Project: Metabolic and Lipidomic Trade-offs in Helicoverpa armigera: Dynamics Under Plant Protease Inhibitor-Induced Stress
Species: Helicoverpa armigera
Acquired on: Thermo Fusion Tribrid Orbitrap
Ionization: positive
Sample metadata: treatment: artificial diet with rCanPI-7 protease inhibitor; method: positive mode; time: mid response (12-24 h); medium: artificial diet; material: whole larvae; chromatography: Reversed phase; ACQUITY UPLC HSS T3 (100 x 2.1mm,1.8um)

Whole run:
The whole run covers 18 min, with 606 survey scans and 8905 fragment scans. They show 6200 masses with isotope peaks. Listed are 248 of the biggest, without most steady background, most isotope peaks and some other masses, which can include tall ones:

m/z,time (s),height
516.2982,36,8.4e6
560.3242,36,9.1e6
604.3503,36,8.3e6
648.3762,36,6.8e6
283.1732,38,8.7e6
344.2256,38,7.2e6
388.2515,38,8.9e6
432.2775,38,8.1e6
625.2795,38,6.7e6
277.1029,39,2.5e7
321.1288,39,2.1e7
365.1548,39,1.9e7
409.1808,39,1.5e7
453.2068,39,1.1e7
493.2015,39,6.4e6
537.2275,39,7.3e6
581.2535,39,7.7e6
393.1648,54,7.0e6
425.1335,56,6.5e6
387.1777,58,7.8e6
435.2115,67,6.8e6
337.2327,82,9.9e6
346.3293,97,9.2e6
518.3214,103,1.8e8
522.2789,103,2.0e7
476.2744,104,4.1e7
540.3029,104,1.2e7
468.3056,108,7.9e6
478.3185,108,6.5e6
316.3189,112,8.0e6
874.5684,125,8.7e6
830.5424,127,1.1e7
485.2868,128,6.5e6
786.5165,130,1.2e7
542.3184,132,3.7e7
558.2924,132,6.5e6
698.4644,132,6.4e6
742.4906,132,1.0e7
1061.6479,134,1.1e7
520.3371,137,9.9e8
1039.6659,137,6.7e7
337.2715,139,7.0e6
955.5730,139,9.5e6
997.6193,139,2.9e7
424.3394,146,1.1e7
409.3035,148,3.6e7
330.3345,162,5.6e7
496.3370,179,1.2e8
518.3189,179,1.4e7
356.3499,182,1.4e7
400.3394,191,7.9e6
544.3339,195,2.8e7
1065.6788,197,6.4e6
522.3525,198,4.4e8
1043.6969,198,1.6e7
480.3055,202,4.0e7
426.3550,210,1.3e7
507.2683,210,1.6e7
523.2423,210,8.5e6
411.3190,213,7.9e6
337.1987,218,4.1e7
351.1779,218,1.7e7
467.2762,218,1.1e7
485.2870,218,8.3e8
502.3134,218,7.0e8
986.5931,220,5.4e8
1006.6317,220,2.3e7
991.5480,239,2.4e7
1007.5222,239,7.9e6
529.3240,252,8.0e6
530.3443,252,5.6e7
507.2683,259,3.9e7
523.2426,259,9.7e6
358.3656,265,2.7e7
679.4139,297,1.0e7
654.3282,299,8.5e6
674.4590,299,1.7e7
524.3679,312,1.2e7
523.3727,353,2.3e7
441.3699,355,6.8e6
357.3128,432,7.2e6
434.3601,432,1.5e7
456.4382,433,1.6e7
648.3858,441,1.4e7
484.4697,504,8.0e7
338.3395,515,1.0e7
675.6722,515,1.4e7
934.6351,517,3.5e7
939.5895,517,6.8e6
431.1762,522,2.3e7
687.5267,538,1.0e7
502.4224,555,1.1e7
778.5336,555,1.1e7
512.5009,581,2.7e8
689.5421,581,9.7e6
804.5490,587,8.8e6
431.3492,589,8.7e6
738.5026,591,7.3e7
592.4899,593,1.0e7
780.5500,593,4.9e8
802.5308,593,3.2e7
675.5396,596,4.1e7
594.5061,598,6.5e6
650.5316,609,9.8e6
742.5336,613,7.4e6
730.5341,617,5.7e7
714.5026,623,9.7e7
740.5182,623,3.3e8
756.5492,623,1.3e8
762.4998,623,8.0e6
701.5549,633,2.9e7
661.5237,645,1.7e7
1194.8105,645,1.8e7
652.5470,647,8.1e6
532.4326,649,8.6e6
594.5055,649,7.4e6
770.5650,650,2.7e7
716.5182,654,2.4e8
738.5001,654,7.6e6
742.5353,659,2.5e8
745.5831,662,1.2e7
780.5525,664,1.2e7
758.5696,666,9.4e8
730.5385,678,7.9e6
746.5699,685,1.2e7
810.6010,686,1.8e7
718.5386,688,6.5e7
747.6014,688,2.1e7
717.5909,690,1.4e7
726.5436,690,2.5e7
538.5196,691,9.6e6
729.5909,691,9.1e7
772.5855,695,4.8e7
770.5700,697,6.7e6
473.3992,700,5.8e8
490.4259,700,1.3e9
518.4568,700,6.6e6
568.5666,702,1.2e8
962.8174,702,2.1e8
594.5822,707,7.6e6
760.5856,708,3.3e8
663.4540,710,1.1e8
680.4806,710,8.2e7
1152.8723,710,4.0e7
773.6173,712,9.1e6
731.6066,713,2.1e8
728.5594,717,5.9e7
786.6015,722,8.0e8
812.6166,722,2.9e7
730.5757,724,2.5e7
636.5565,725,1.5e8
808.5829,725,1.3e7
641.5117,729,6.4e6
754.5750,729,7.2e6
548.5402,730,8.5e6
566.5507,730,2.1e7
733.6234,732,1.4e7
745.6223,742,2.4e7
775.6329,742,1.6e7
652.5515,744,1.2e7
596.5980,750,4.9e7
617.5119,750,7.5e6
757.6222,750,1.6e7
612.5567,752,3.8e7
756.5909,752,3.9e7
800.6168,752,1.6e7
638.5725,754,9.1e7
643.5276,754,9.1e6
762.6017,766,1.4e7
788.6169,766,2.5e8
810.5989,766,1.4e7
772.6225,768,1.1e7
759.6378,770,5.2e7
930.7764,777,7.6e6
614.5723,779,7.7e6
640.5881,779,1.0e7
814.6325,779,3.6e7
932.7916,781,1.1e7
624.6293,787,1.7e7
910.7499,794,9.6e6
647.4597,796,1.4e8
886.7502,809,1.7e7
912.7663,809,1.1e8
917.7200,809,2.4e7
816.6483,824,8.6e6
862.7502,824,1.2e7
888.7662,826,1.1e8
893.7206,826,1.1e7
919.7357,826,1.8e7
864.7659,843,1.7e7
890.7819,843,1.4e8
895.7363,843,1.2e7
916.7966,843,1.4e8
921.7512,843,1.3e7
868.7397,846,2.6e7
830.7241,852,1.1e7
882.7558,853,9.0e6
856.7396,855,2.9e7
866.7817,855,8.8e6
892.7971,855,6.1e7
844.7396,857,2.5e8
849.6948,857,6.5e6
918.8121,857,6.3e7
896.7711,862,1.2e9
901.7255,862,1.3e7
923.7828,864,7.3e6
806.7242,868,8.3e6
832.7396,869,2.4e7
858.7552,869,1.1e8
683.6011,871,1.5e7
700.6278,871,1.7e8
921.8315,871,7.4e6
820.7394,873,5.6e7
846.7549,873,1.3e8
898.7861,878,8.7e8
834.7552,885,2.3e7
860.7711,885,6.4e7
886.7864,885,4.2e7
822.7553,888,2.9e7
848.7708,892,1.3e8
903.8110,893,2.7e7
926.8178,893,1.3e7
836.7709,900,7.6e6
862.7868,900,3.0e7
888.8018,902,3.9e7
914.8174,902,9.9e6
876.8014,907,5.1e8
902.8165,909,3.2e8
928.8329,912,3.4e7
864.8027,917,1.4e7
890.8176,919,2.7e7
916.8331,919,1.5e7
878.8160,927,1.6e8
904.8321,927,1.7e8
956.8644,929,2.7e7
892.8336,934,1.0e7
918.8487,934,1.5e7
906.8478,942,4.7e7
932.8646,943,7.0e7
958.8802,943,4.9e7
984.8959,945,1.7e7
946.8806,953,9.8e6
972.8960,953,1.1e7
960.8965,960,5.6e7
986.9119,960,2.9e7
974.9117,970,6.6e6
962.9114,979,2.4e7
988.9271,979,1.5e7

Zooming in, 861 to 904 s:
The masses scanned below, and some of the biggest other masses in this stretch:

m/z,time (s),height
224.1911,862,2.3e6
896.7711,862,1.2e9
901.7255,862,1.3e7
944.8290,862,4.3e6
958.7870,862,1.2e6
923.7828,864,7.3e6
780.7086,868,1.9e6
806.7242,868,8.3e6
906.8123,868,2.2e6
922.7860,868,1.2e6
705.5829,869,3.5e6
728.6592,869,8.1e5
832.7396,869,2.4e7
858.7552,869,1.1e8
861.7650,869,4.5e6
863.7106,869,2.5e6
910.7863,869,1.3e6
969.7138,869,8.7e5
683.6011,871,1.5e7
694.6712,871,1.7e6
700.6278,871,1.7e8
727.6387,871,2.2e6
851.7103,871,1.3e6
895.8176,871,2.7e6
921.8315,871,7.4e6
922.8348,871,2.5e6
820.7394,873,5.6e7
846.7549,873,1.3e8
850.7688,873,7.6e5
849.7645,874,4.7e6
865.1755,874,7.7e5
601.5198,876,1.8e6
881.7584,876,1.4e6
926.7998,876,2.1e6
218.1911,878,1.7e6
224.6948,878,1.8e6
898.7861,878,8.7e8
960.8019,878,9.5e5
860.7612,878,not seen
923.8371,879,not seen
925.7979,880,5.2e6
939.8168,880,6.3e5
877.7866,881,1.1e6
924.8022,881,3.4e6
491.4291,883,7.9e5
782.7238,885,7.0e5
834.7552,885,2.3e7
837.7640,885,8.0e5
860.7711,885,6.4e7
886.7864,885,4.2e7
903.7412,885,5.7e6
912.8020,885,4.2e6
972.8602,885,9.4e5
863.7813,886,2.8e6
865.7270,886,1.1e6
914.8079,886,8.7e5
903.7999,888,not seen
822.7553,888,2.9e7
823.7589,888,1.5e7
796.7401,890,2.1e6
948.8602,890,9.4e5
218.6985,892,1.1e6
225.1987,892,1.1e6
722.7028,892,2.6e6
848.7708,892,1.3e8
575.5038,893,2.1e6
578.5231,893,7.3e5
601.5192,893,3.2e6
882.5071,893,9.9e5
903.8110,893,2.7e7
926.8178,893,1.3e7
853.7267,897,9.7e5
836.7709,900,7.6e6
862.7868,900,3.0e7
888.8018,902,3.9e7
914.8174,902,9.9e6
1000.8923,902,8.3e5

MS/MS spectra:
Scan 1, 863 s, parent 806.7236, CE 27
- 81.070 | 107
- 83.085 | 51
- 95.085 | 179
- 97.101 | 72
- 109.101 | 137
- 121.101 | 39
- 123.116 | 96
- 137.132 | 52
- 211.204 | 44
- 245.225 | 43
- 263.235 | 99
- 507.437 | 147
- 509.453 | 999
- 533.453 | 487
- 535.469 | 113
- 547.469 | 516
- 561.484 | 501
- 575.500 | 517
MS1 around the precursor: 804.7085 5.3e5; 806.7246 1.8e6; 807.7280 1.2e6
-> [M+NH4]+ of TG 47:2, C50H92O6 (rule-based lipid annotation). Only the total of carbons and double bonds is known.
Peak assignments: m/z 81.070 C6H9+ | m/z 83.085 C6H11+ | m/z 95.085 C7H11+ | m/z 97.101 C7H13+ | m/z 109.101 C8H13+ | m/z 123.116 C9H15+ | m/z 137.132 C10H17+ | m/z 211.204 C14H27O+ | m/z 245.225 C18H29+ | m/z 263.235 C18H31O+ | m/z 507.437 C32H59O4+ | m/z 509.453 C32H61O4+ | m/z 533.453 C34H61O4+ | m/z 535.469 C34H63O4+ | m/z 547.469 C35H63O4+ | m/z 561.484 C36H65O4+ | m/z 575.500 C37H67O4+

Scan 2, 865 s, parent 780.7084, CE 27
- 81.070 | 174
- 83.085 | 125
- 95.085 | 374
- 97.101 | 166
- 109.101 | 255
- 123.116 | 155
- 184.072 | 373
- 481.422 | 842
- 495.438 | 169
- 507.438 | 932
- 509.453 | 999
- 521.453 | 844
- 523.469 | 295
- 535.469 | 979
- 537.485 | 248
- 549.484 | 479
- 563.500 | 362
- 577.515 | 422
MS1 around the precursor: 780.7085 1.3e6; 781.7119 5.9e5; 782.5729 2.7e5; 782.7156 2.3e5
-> triacylglycerol; TG 45:1; C48H90O6; [M+NH4]+.
Peak assignments: m/z 81.070 C6H9+ | m/z 83.085 C6H11+ | m/z 95.085 C7H11+ | m/z 97.101 C7H13+ | m/z 109.101 C8H13+ | m/z 123.116 C9H15+ | m/z 481.422 C30H57O4+ | m/z 495.438 C31H59O4+ | m/z 507.438 C32H59O4+ | m/z 509.453 C32H61O4+ | m/z 521.453 C33H61O4+ | m/z 523.469 C33H63O4+ | m/z 535.469 C34H63O4+ | m/z 537.485 C34H65O4+ | m/z 549.484 C35H65O4+ | m/z 563.500 C36H67O4+ | m/z 577.515 C37H69O4+

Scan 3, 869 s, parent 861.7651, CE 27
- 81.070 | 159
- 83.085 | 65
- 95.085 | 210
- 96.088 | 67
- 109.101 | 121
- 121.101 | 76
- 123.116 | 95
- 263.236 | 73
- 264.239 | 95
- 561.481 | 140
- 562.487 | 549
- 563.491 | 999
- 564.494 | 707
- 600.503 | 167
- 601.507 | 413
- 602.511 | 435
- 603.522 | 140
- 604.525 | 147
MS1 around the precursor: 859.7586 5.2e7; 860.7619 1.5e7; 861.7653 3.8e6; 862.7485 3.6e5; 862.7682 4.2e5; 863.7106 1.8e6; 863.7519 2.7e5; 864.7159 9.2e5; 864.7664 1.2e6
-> The ion is C53H101N2O6+. This ion alone may not settle the call.
Peak assignments: m/z 81.070 C6H9+ | m/z 83.085 C6H11+ | m/z 95.085 C7H11+ | m/z 109.101 C8H13+ | m/z 121.101 C9H13+ | m/z 123.116 C9H15+ | m/z 263.236 C18H31O+ | m/z 564.494 C35H66NO4+ | m/z 601.507 C34H69N2O6+ | m/z 602.511 C38H68NO4+ | m/z 604.525 C38H70NO4+

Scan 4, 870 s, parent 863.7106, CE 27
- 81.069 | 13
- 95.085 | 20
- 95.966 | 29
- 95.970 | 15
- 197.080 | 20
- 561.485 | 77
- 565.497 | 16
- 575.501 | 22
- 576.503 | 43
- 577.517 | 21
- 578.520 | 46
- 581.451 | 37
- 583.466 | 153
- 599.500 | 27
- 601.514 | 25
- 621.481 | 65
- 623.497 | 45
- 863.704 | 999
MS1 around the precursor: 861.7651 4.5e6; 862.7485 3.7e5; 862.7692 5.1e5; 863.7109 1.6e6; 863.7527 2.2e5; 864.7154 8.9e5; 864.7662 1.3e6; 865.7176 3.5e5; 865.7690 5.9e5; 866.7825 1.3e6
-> Ion C54H96NaO6+, likely [M+Na]+ of C54H96O6; structure open.
Peak assignments: m/z 81.069 C6H9+ | m/z 95.085 C7H11+ | m/z 197.080 C10H13O4+ | m/z 621.481 C39H66NaO4+ | m/z 863.704 C54H96NaO6+ precursor

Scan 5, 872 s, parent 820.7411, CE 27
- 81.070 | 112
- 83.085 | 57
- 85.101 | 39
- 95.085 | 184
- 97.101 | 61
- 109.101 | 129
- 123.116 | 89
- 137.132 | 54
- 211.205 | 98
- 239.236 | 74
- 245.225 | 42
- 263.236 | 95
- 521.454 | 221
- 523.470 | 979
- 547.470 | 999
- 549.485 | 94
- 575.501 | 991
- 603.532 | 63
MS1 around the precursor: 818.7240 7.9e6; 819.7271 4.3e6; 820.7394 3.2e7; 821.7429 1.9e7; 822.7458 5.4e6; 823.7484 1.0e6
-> [M+NH4]+ of TG 48:2, C51H94O6 (rule-based lipid annotation).
Peak assignments: m/z 81.070 C6H9+ | m/z 83.085 C6H11+ | m/z 95.085 C7H11+ | m/z 97.101 C7H13+ | m/z 109.101 C8H13+ | m/z 123.116 C9H15+ | m/z 137.132 C10H17+ | m/z 211.205 C14H27O+ | m/z 239.236 C16H31O+ | m/z 245.225 C18H29+ | m/z 263.236 C18H31O+ | m/z 521.454 C33H61O4+ | m/z 523.470 C33H63O4+ | m/z 547.470 C35H63O4+ | m/z 549.485 C35H65O4+ | m/z 575.501 C37H67O4+ | m/z 603.532 C39H71O4+

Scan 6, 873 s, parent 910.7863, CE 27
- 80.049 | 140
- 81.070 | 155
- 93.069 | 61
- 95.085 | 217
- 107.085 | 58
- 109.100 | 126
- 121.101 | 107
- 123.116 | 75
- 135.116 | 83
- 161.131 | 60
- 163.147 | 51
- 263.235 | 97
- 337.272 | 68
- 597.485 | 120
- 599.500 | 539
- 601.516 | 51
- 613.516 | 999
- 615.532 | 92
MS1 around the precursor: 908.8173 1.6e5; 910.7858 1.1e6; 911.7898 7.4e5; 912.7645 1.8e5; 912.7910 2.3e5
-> Level 3: TG 55:6 | C58H100O6 | [M+NH4]+. Only the total of carbons and double bonds is known.
Peak assignments: m/z 80.049 C5H6N+ | m/z 81.070 C6H9+ | m/z 93.069 C7H9+ | m/z 95.085 C7H11+ | m/z 107.085 C8H11+ | m/z 109.100 C8H13+ | m/z 121.101 C9H13+ | m/z 123.116 C9H15+ | m/z 135.116 C10H15+ | m/z 161.131 C12H17+ | m/z 163.147 C12H19+ | m/z 263.235 C18H31O+ | m/z 337.272 C21H37O3+ | m/z 597.485 C39H65O4+ | m/z 599.500 C39H67O4+ | m/z 601.516 C39H69O4+ | m/z 613.516 C40H69O4+ | m/z 615.532 C40H71O4+

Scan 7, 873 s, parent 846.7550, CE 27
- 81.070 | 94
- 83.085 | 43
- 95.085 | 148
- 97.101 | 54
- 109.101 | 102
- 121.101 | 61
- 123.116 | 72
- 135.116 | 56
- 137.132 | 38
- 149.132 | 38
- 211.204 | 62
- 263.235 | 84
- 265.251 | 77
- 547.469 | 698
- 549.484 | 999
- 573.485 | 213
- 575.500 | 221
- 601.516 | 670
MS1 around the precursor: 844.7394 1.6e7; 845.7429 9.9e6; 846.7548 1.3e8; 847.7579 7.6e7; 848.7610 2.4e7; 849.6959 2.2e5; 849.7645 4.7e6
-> triacylglycerol; TG 50:3; C53H96O6; [M+NH4]+.
Peak assignments: m/z 81.070 C6H9+ | m/z 83.085 C6H11+ | m/z 95.085 C7H11+ | m/z 97.101 C7H13+ | m/z 109.101 C8H13+ | m/z 121.101 C9H13+ | m/z 123.116 C9H15+ | m/z 135.116 C10H15+ | m/z 211.204 C14H27O+ | m/z 263.235 C18H31O+ | m/z 265.251 C18H33O+ | m/z 547.469 C35H63O4+ | m/z 549.484 C35H65O4+ | m/z 573.485 C37H65O4+ | m/z 575.500 C37H67O4+ | m/z 601.516 C39H69O4+

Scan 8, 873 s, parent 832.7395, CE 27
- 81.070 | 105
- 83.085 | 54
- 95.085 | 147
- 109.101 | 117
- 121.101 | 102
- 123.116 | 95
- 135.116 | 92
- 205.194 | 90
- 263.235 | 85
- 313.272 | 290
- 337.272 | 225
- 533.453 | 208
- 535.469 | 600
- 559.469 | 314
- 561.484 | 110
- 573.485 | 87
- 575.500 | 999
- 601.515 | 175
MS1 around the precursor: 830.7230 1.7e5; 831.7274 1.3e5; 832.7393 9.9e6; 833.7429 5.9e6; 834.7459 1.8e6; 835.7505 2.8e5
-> [M+NH4]+ of TG 49:3, C52H94O6 (rule-based lipid annotation).
Peak assignments: m/z 81.070 C6H9+ | m/z 83.085 C6H11+ | m/z 95.085 C7H11+ | m/z 109.101 C8H13+ | m/z 121.101 C9H13+ | m/z 123.116 C9H15+ | m/z 135.116 C10H15+ | m/z 205.194 C15H25+ | m/z 263.235 C18H31O+ | m/z 313.272 C19H37O3+ | m/z 337.272 C21H37O3+ | m/z 533.453 C34H61O4+ | m/z 535.469 C34H63O4+ | m/z 559.469 C36H63O4+ | m/z 561.484 C36H65O4+ | m/z 573.485 C37H65O4+ | m/z 575.500 C37H67O4+ | m/z 601.515 C39H69O4+

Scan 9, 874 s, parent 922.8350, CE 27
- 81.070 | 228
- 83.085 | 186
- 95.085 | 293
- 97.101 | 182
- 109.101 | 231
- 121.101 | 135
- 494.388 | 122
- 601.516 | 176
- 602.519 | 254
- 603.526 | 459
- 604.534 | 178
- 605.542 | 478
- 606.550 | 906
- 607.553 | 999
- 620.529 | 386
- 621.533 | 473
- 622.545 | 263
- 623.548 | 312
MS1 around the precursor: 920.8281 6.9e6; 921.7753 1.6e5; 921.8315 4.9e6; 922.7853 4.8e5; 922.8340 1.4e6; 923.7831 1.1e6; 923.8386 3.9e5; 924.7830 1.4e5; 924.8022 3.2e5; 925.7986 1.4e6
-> The ion is C57H110NO7+. The selected precursor is its M+2 isotope peak.

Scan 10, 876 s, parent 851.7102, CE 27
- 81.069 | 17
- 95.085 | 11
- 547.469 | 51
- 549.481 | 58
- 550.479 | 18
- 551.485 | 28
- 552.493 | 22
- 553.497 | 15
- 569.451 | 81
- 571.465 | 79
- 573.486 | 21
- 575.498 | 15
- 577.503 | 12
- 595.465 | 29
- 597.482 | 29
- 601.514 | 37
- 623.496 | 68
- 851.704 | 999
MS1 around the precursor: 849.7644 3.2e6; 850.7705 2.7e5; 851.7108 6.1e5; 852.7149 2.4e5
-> Comes out with scan 7, and the two masses fit one molecule, C53H96O6, as [M+NH4]+ there and [M+Na]+ here. That would make the ion C53H96NaO6+.
Peak assignments: m/z 81.069 C6H9+ | m/z 95.085 C7H11+ | m/z 595.465 C37H64NaO4+ | m/z 623.496 C39H68NaO4+ | m/z 851.704 C53H96NaO6+ precursor

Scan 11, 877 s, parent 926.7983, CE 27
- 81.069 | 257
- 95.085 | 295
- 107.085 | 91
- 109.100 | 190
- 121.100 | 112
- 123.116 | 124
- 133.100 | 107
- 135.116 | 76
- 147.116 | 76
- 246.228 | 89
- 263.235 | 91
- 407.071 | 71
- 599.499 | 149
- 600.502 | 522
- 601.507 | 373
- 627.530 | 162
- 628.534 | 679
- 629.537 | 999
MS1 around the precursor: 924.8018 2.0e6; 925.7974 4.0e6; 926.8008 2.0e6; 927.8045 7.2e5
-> Fragments with one fitting formula: 121.100 C9H13+, 109.100 C8H13+, 95.085 C7H11+, 81.069 C6H9+.

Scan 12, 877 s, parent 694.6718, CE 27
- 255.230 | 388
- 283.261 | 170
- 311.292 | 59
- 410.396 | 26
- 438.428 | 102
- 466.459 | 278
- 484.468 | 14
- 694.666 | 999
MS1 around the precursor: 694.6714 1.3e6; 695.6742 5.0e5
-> Tentative composition C44H88NO4+.
Peak assignments: m/z 255.230 C16H31O2+ | m/z 283.261 C18H35O2+ | m/z 311.292 C20H39O2+ | m/z 410.396 C26H52NO2+ | m/z 438.428 C28H56NO2+ | m/z 466.459 C30H60NO2+ | m/z 694.666 C44H88NO4+ precursor

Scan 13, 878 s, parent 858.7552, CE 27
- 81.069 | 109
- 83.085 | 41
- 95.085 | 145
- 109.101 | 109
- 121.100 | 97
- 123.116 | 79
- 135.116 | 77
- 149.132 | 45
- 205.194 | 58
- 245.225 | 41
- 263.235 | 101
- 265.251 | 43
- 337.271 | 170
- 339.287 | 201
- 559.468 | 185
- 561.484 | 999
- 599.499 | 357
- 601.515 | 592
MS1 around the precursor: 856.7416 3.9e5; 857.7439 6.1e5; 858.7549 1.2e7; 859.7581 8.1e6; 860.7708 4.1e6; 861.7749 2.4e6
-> Comes out with scan 4, and together they fit one molecule, C54H96O6, as [M+Na]+ there and [M+NH4]+ here. triacylglycerol; TG 51:4; C54H96O6; [M+NH4]+.
Peak assignments: m/z 81.069 C6H9+ | m/z 83.085 C6H11+ | m/z 95.085 C7H11+ | m/z 109.101 C8H13+ | m/z 121.100 C9H13+ | m/z 123.116 C9H15+ | m/z 135.116 C10H15+ | m/z 149.132 C11H17+ | m/z 205.194 C15H25+ | m/z 245.225 C18H29+ | m/z 263.235 C18H31O+ | m/z 265.251 C18H33O+ | m/z 337.271 C21H37O3+ | m/z 339.287 C21H39O3+ | m/z 559.468 C36H63O4+ | m/z 561.484 C36H65O4+ | m/z 599.499 C39H67O4+ | m/z 601.515 C39H69O4+

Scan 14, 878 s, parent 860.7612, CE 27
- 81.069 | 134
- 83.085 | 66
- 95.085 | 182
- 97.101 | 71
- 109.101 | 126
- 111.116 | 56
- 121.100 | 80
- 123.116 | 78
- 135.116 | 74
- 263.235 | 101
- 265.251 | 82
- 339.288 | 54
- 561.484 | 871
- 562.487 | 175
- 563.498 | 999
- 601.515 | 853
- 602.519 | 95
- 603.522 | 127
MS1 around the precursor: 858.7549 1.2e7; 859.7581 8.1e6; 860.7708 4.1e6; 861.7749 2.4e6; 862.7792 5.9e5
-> Tentative composition C54H100NO6+.

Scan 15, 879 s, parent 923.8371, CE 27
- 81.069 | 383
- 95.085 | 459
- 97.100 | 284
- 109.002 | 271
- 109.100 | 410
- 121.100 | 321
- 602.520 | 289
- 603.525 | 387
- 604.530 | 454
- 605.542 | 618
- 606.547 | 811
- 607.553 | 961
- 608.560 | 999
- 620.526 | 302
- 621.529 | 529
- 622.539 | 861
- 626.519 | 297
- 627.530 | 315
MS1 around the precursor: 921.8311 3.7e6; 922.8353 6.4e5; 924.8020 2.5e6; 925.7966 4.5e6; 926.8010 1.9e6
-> Tentative composition C56H111N2O7+. This ion alone may not settle the call.
Peak assignments: m/z 81.069 C6H9+ | m/z 95.085 C7H11+ | m/z 97.100 C7H13+ | m/z 109.002 C4HN2O2+ | m/z 109.100 C8H13+ | m/z 121.100 C9H13+ | m/z 603.525 C34H71N2O6+ | m/z 606.547 C38H72NO4+ | m/z 608.560 C38H74NO4+ | m/z 622.539 C38H72NO5+ | m/z 627.530 C36H71N2O6+

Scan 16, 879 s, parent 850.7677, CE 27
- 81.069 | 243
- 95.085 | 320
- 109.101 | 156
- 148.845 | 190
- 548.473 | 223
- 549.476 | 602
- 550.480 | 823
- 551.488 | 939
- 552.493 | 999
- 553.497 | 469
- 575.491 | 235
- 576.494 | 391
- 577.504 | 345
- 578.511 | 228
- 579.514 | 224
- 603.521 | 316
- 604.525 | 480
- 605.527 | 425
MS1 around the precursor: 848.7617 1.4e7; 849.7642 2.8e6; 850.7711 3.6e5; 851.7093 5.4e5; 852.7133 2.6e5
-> Fragments with one fitting formula: 109.101 C8H13+, 95.085 C7H11+, 81.069 C6H9+.

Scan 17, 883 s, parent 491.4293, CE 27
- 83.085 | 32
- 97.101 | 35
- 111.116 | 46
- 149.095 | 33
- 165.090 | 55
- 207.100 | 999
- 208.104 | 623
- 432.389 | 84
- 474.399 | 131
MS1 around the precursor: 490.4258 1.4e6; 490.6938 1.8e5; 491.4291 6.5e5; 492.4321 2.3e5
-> alpha-TOCHOPHERYL ACETATE, CC(=O)Oc1c(C)c(C)c2c(c1C)CCC(C)(CCCC(C)CCCC(C)CCCC(C)C)O2 or a close isomer (C31H52O3, [M+NH4]+). Class: Prenol lipids. The selected precursor is its M+1 isotope peak.

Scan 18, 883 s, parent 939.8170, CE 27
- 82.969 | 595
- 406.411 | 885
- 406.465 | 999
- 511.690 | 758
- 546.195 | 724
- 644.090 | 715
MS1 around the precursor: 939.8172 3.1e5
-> Tentative composition C59H107N2O6+. This ion alone may not settle the call. Much of the strong signal is not assigned to this ion.

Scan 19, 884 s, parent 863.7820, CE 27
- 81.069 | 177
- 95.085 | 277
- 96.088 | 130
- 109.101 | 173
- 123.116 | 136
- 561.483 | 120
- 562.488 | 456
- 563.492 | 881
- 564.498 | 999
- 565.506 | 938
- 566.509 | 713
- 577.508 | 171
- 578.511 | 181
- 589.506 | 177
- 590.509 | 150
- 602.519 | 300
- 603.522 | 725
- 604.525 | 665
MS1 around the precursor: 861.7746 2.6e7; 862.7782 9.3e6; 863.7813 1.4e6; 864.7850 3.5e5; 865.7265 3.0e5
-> The ion is C53H103N2O6+. This ion alone may not settle the call.
Peak assignments: m/z 81.069 C6H9+ | m/z 95.085 C7H11+ | m/z 109.101 C8H13+ | m/z 123.116 C9H15+ | m/z 563.492 C31H67N2O6+ | m/z 564.498 C35H66NO4+ | m/z 566.509 C35H68NO4+ | m/z 577.508 C32H69N2O6+ | m/z 578.511 C36H68NO4+ | m/z 590.509 C37H68NO4+ | m/z 604.525 C38H70NO4+

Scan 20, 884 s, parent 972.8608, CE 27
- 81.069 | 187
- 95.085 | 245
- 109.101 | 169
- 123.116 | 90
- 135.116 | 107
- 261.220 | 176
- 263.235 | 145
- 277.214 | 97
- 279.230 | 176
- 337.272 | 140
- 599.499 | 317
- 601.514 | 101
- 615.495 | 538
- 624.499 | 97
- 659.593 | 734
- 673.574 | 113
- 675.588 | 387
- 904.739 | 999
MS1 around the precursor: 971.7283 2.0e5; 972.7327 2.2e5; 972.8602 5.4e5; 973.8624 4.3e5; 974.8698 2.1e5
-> The ion is C61H114NO7+. Class: Glycerolipids.
Peak assignments: m/z 81.069 C6H9+ | m/z 95.085 C7H11+ | m/z 109.101 C8H13+ | m/z 123.116 C9H15+ | m/z 135.116 C10H15+ | m/z 261.220 C18H29O+ | m/z 263.235 C18H31O+ | m/z 277.214 C18H29O2+ | m/z 279.230 C18H31O2+ | m/z 337.272 C21H37O3+ | m/z 599.499 C39H67O4+ | m/z 601.514 C39H69O4+ | m/z 615.495 C39H67O5+ | m/z 659.593 C43H79O4+ | m/z 673.574 C43H77O5+ | m/z 675.588 C43H79O5+

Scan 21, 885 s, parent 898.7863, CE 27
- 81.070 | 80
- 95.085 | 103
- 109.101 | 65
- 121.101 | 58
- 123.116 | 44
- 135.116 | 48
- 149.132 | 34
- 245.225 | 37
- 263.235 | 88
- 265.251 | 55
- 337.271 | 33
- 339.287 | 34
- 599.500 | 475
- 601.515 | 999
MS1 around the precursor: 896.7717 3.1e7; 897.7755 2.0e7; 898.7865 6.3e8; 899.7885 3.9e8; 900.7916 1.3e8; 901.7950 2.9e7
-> triacylglycerol; TG 54:5; C57H100O6; [M+NH4]+.
Peak assignments: m/z 81.070 C6H9+ | m/z 95.085 C7H11+ | m/z 109.101 C8H13+ | m/z 121.101 C9H13+ | m/z 123.116 C9H15+ | m/z 135.116 C10H15+ | m/z 263.235 C18H31O+ | m/z 265.251 C18H33O+ | m/z 599.500 C39H67O4+ | m/z 601.515 C39H69O4+

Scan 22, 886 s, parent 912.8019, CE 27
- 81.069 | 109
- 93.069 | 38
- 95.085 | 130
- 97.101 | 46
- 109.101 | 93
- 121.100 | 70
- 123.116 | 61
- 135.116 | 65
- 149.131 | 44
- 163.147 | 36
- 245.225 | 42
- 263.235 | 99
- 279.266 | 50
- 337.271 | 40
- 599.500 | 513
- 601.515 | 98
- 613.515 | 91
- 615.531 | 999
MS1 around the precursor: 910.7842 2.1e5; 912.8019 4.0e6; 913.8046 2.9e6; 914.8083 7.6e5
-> Lipid: TG 55:5 (C58H102O6, [M+NH4]+).
Peak assignments: m/z 81.069 C6H9+ | m/z 95.085 C7H11+ | m/z 97.101 C7H13+ | m/z 109.101 C8H13+ | m/z 121.100 C9H13+ | m/z 123.116 C9H15+ | m/z 135.116 C10H15+ | m/z 149.131 C11H17+ | m/z 245.225 C18H29+ | m/z 263.235 C18H31O+ | m/z 279.266 C19H35O+ | m/z 599.500 C39H67O4+ | m/z 601.515 C39H69O4+ | m/z 613.515 C40H69O4+ | m/z 615.531 C40H71O4+

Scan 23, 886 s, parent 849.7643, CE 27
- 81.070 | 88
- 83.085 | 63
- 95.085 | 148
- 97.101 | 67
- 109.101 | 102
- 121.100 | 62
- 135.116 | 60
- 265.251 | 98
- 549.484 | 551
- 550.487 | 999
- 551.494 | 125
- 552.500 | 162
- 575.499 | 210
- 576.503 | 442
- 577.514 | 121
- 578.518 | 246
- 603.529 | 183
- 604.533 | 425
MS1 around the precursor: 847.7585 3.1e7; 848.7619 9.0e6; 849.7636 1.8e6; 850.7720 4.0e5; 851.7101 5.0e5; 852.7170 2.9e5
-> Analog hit: TG 48:2 | [M+NH4]+ | delta +29.0265 | +CH3N. Likely C52H97NO6, observed as [M+NH4]+. The formula is firmer than the structure.
Peak assignments: m/z 95.085 C7H11+ | m/z 97.101 C7H13+ | m/z 109.101 C8H13+ | m/z 121.100 C9H13+ | m/z 135.116 C10H15+ | m/z 265.251 C18H33O+ | m/z 552.500 C34H66NO4+

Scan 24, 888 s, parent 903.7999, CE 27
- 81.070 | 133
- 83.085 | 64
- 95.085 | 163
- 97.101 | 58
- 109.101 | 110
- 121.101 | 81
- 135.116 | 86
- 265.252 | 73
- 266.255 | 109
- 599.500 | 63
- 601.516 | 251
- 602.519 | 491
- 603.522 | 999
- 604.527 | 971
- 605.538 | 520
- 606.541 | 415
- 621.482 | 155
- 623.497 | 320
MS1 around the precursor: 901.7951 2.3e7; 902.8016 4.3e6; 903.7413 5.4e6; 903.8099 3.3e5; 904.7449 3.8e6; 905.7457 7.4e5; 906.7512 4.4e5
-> The ion is C57H107O7+. This ion alone may not settle the call.
Peak assignments: m/z 81.070 C6H9+ | m/z 83.085 C6H11+ | m/z 95.085 C7H11+ | m/z 97.101 C7H13+ | m/z 109.101 C8H13+ | m/z 121.101 C9H13+ | m/z 135.116 C10H15+ | m/z 265.252 C18H33O+ | m/z 601.516 C39H69O4+ | m/z 605.538 C35H73O7+

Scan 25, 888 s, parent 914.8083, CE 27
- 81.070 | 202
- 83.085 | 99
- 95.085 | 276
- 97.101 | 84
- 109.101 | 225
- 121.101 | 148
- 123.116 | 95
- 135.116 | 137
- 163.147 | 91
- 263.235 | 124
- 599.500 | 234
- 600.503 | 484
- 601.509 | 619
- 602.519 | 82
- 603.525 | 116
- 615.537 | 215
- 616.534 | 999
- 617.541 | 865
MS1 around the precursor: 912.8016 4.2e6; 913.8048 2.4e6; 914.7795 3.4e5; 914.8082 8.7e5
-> The ion is C58H108NO6+. This scan alone may not settle the call.
Peak assignments: m/z 81.070 C6H9+ | m/z 83.085 C6H11+ | m/z 95.085 C7H11+ | m/z 97.101 C7H13+ | m/z 109.101 C8H13+ | m/z 121.101 C9H13+ | m/z 123.116 C9H15+ | m/z 135.116 C10H15+ | m/z 163.147 C12H19+ | m/z 263.235 C18H31O+ | m/z 599.500 C39H67O4+ | m/z 615.537 C40H71O4+

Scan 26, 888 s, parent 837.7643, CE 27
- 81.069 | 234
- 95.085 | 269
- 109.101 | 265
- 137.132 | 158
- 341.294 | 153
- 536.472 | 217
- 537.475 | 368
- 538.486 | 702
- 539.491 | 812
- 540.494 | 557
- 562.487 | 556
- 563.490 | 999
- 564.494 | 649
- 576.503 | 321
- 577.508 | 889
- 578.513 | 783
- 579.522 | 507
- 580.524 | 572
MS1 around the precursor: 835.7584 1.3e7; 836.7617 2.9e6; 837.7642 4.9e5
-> The ion is C51H101N2O6+. This ion alone may not settle the call.
Peak assignments: m/z 81.069 C6H9+ | m/z 95.085 C7H11+ | m/z 109.101 C8H13+ | m/z 137.132 C10H17+ | m/z 341.294 C23H37N2+ | m/z 540.494 C33H66NO4+ | m/z 564.494 C35H66NO4+ | m/z 577.508 C32H69N2O6+ | m/z 578.513 C36H68NO4+ | m/z 580.524 C36H70NO4+

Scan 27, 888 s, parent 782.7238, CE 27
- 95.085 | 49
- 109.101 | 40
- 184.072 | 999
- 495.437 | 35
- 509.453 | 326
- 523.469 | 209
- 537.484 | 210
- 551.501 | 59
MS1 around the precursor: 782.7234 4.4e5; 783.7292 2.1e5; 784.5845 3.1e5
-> Level 3: TG 45:0 | C48H92O6 | [M+NH4]+. Sum composition; the individual chains are not resolved.
Peak assignments: m/z 95.085 C7H11+ | m/z 509.453 C32H61O4+ | m/z 523.469 C33H63O4+ | m/z 537.484 C34H65O4+ | m/z 551.501 C35H67O4+

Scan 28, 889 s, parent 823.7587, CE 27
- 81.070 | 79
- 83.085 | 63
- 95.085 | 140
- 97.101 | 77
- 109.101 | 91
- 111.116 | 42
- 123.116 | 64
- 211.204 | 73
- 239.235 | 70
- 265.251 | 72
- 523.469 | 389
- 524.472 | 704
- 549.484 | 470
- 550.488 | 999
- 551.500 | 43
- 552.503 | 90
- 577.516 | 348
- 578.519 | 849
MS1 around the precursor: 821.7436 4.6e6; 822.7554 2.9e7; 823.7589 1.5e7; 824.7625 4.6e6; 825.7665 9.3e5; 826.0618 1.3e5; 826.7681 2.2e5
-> Tentative composition C51H100NO6+.

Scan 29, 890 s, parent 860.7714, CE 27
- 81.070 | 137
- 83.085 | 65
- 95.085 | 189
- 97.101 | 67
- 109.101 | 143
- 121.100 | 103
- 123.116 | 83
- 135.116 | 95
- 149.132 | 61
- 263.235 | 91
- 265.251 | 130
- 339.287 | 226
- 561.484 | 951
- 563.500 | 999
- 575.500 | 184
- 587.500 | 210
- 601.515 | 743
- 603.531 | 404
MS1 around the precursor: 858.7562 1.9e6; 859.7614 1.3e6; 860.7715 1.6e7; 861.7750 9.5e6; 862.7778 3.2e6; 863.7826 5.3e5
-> Lipid: TG 51:3 (C54H98O6, [M+NH4]+).
Peak assignments: m/z 81.070 C6H9+ | m/z 83.085 C6H11+ | m/z 95.085 C7H11+ | m/z 97.101 C7H13+ | m/z 109.101 C8H13+ | m/z 121.100 C9H13+ | m/z 123.116 C9H15+ | m/z 135.116 C10H15+ | m/z 149.132 C11H17+ | m/z 263.235 C18H31O+ | m/z 265.251 C18H33O+ | m/z 339.287 C21H39O3+ | m/z 561.484 C36H65O4+ | m/z 563.500 C36H67O4+ | m/z 575.500 C37H67O4+ | m/z 587.500 C38H67O4+ | m/z 601.515 C39H69O4+ | m/z 603.531 C39H71O4+

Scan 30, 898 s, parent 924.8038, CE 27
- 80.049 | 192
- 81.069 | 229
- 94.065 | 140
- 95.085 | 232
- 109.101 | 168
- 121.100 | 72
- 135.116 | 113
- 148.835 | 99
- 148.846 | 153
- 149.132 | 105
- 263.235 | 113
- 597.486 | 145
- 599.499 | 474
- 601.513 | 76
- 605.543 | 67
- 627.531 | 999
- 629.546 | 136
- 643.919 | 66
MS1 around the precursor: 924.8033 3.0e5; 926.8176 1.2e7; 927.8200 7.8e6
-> [M+NH4]+ of TG 56:6, C59H102O6 (rule-based lipid annotation).
Peak assignments: m/z 80.049 C5H6N+ | m/z 81.069 C6H9+ | m/z 94.065 C6H8N+ | m/z 95.085 C7H11+ | m/z 109.101 C8H13+ | m/z 121.100 C9H13+ | m/z 135.116 C10H15+ | m/z 149.132 C11H17+ | m/z 263.235 C18H31O+ | m/z 597.486 C39H65O4+ | m/z 599.499 C39H67O4+ | m/z 601.513 C39H69O4+ | m/z 605.543 C39H73O4+ | m/z 627.531 C41H71O4+ | m/z 629.546 C41H73O4+

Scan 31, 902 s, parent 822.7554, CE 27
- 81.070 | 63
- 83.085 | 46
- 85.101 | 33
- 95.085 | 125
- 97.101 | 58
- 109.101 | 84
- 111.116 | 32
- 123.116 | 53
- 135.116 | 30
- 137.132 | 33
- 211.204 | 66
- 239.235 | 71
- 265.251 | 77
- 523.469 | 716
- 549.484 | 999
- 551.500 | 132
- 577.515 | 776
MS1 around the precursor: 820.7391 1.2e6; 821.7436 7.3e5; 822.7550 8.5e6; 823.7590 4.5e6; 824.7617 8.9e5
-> triacylglycerol; TG 48:1; C51H96O6; [M+NH4]+.
Peak assignments: m/z 81.070 C6H9+ | m/z 83.085 C6H11+ | m/z 95.085 C7H11+ | m/z 97.101 C7H13+ | m/z 109.101 C8H13+ | m/z 123.116 C9H15+ | m/z 211.204 C14H27O+ | m/z 239.235 C16H31O+ | m/z 265.251 C18H33O+ | m/z 523.469 C33H63O4+ | m/z 549.484 C35H65O4+ | m/z 551.500 C35H67O4+ | m/z 577.515 C37H69O4+

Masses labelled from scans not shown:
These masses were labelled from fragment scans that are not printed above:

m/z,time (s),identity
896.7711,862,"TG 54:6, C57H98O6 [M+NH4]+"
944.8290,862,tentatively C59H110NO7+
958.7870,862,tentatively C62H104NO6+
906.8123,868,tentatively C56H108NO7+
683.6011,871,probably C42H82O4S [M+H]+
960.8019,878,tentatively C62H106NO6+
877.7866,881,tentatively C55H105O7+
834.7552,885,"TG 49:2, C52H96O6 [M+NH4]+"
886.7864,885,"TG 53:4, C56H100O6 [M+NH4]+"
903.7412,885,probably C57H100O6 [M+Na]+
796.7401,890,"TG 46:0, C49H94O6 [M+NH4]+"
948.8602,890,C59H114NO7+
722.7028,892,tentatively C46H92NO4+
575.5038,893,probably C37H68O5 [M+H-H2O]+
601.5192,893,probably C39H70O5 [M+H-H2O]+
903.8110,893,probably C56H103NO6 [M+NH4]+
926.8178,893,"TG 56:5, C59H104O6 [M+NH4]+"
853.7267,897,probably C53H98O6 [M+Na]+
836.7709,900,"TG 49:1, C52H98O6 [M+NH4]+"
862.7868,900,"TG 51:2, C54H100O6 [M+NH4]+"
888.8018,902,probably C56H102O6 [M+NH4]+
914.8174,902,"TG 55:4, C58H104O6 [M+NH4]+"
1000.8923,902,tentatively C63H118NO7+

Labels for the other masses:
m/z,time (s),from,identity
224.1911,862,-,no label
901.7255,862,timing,probably [M+Na]+ of the molecule that gives 896.7711 (TG 54:6)
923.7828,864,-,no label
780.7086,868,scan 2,"TG 45:1, C48H90O6 [M+NH4]+"
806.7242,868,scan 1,"TG 47:2, C50H92O6 [M+NH4]+"
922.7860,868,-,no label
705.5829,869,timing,probably [M+Na]+ of the molecule that gives 683.6011 (C42H82O4S)
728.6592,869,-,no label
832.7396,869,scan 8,"TG 49:3, C52H94O6 [M+NH4]+"
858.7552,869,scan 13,"TG 51:4, C54H96O6 [M+NH4]+"
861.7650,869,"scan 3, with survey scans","probably an isotope peak of 858.7552, and not the ion that its scan alone suggests"
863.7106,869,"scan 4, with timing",probably [M+Na]+ of the molecule that gives 858.7552 (TG 51:4)
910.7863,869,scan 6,"TG 55:6, C58H100O6 [M+NH4]+"
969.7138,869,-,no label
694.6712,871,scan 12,tentatively C44H88NO4+
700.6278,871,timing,probably [M+NH4]+ of the molecule that gives 683.6011 (C42H82O4S)
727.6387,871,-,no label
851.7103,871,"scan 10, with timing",probably [M+Na]+ of the molecule that gives 846.7549 (TG 50:3)
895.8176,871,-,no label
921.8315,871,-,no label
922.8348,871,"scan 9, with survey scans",probably an isotope peak of 921.8315
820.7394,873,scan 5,"TG 48:2, C51H94O6 [M+NH4]+"
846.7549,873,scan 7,"TG 50:3, C53H96O6 [M+NH4]+"
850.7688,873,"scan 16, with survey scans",probably an isotope peak of 846.7549
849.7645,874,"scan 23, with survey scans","probably an isotope peak of 846.7549, and not the ion that its scan alone suggests"
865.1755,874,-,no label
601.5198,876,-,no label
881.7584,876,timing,probably [M+H]+ of the molecule that gives 898.7861 (TG 54:5)
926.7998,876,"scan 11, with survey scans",probably an isotope peak of 924.8022
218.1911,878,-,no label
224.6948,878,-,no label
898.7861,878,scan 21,"TG 54:5, C57H100O6 [M+NH4]+"
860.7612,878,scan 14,"perhaps an isotope peak of C54H100NO6+ (not in the survey scan, so doubtful)"
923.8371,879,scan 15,"tentatively C56H111N2O7+ (not in the survey scan, so doubtful)"
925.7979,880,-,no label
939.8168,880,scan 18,tentatively C59H107N2O6+ (the spectrum may be mixed)
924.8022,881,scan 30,"TG 56:6, C59H102O6 [M+NH4]+"
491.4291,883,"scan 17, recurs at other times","perhaps an isotope peak of C31H56NO3+ (perhaps background, or a peak's tail)"
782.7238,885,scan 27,"TG 45:0, C48H92O6 [M+NH4]+"
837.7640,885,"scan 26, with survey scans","probably an isotope peak of 834.7552, and not the ion that its scan alone suggests"
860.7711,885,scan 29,"TG 51:3, C54H98O6 [M+NH4]+"
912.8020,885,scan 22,"TG 55:5, C58H102O6 [M+NH4]+"
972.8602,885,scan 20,C61H114NO7+
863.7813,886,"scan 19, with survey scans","probably an isotope peak of 860.7711, and not the ion that its scan alone suggests"
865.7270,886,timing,probably [M+Na]+ of the molecule that gives 860.7711 (TG 51:3)
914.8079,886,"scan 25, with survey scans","probably an isotope peak of 912.8020, and not the ion that its scan alone suggests"
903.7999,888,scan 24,"probably C57H107O7+ (not in the survey scan, so doubtful)"
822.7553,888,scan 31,"TG 48:1, C51H96O6 [M+NH4]+"
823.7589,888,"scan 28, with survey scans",probably an isotope peak of 822.7553
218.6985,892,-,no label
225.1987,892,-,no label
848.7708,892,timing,probably [M+NH4]+ of the molecule that gives 853.7267 (C53H98O6)
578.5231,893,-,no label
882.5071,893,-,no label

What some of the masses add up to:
- At 862 s, 2 masses probably come from one molecule, TG 54:6 (C57H98O6): 896.7711 [M+NH4]+ and 901.7255 [M+Na]+.
- At 869 s, 2 masses probably come from one molecule, TG 51:4 (C54H96O6): 858.7552 [M+NH4]+ and 863.7106 [M+Na]+.
- At 871 s, 3 masses probably come from one molecule, C42H82O4S: 683.6011 [M+H]+, 705.5829 [M+Na]+ and 700.6278 [M+NH4]+.
- At 873 s, 2 masses probably come from one molecule, TG 50:3 (C53H96O6): 846.7549 [M+NH4]+ and 851.7103 [M+Na]+.
- At 878 s, 2 masses probably come from one molecule, TG 54:5 (C57H100O6): 898.7861 [M+NH4]+ and 881.7584 [M+H]+.
- At 885 s, 2 masses probably come from one molecule, TG 51:3 (C54H98O6): 860.7711 [M+NH4]+ and 865.7270 [M+Na]+.
- At 897 s, 2 masses probably come from one molecule, C53H98O6: 853.7267 [M+Na]+ and 848.7708 [M+NH4]+.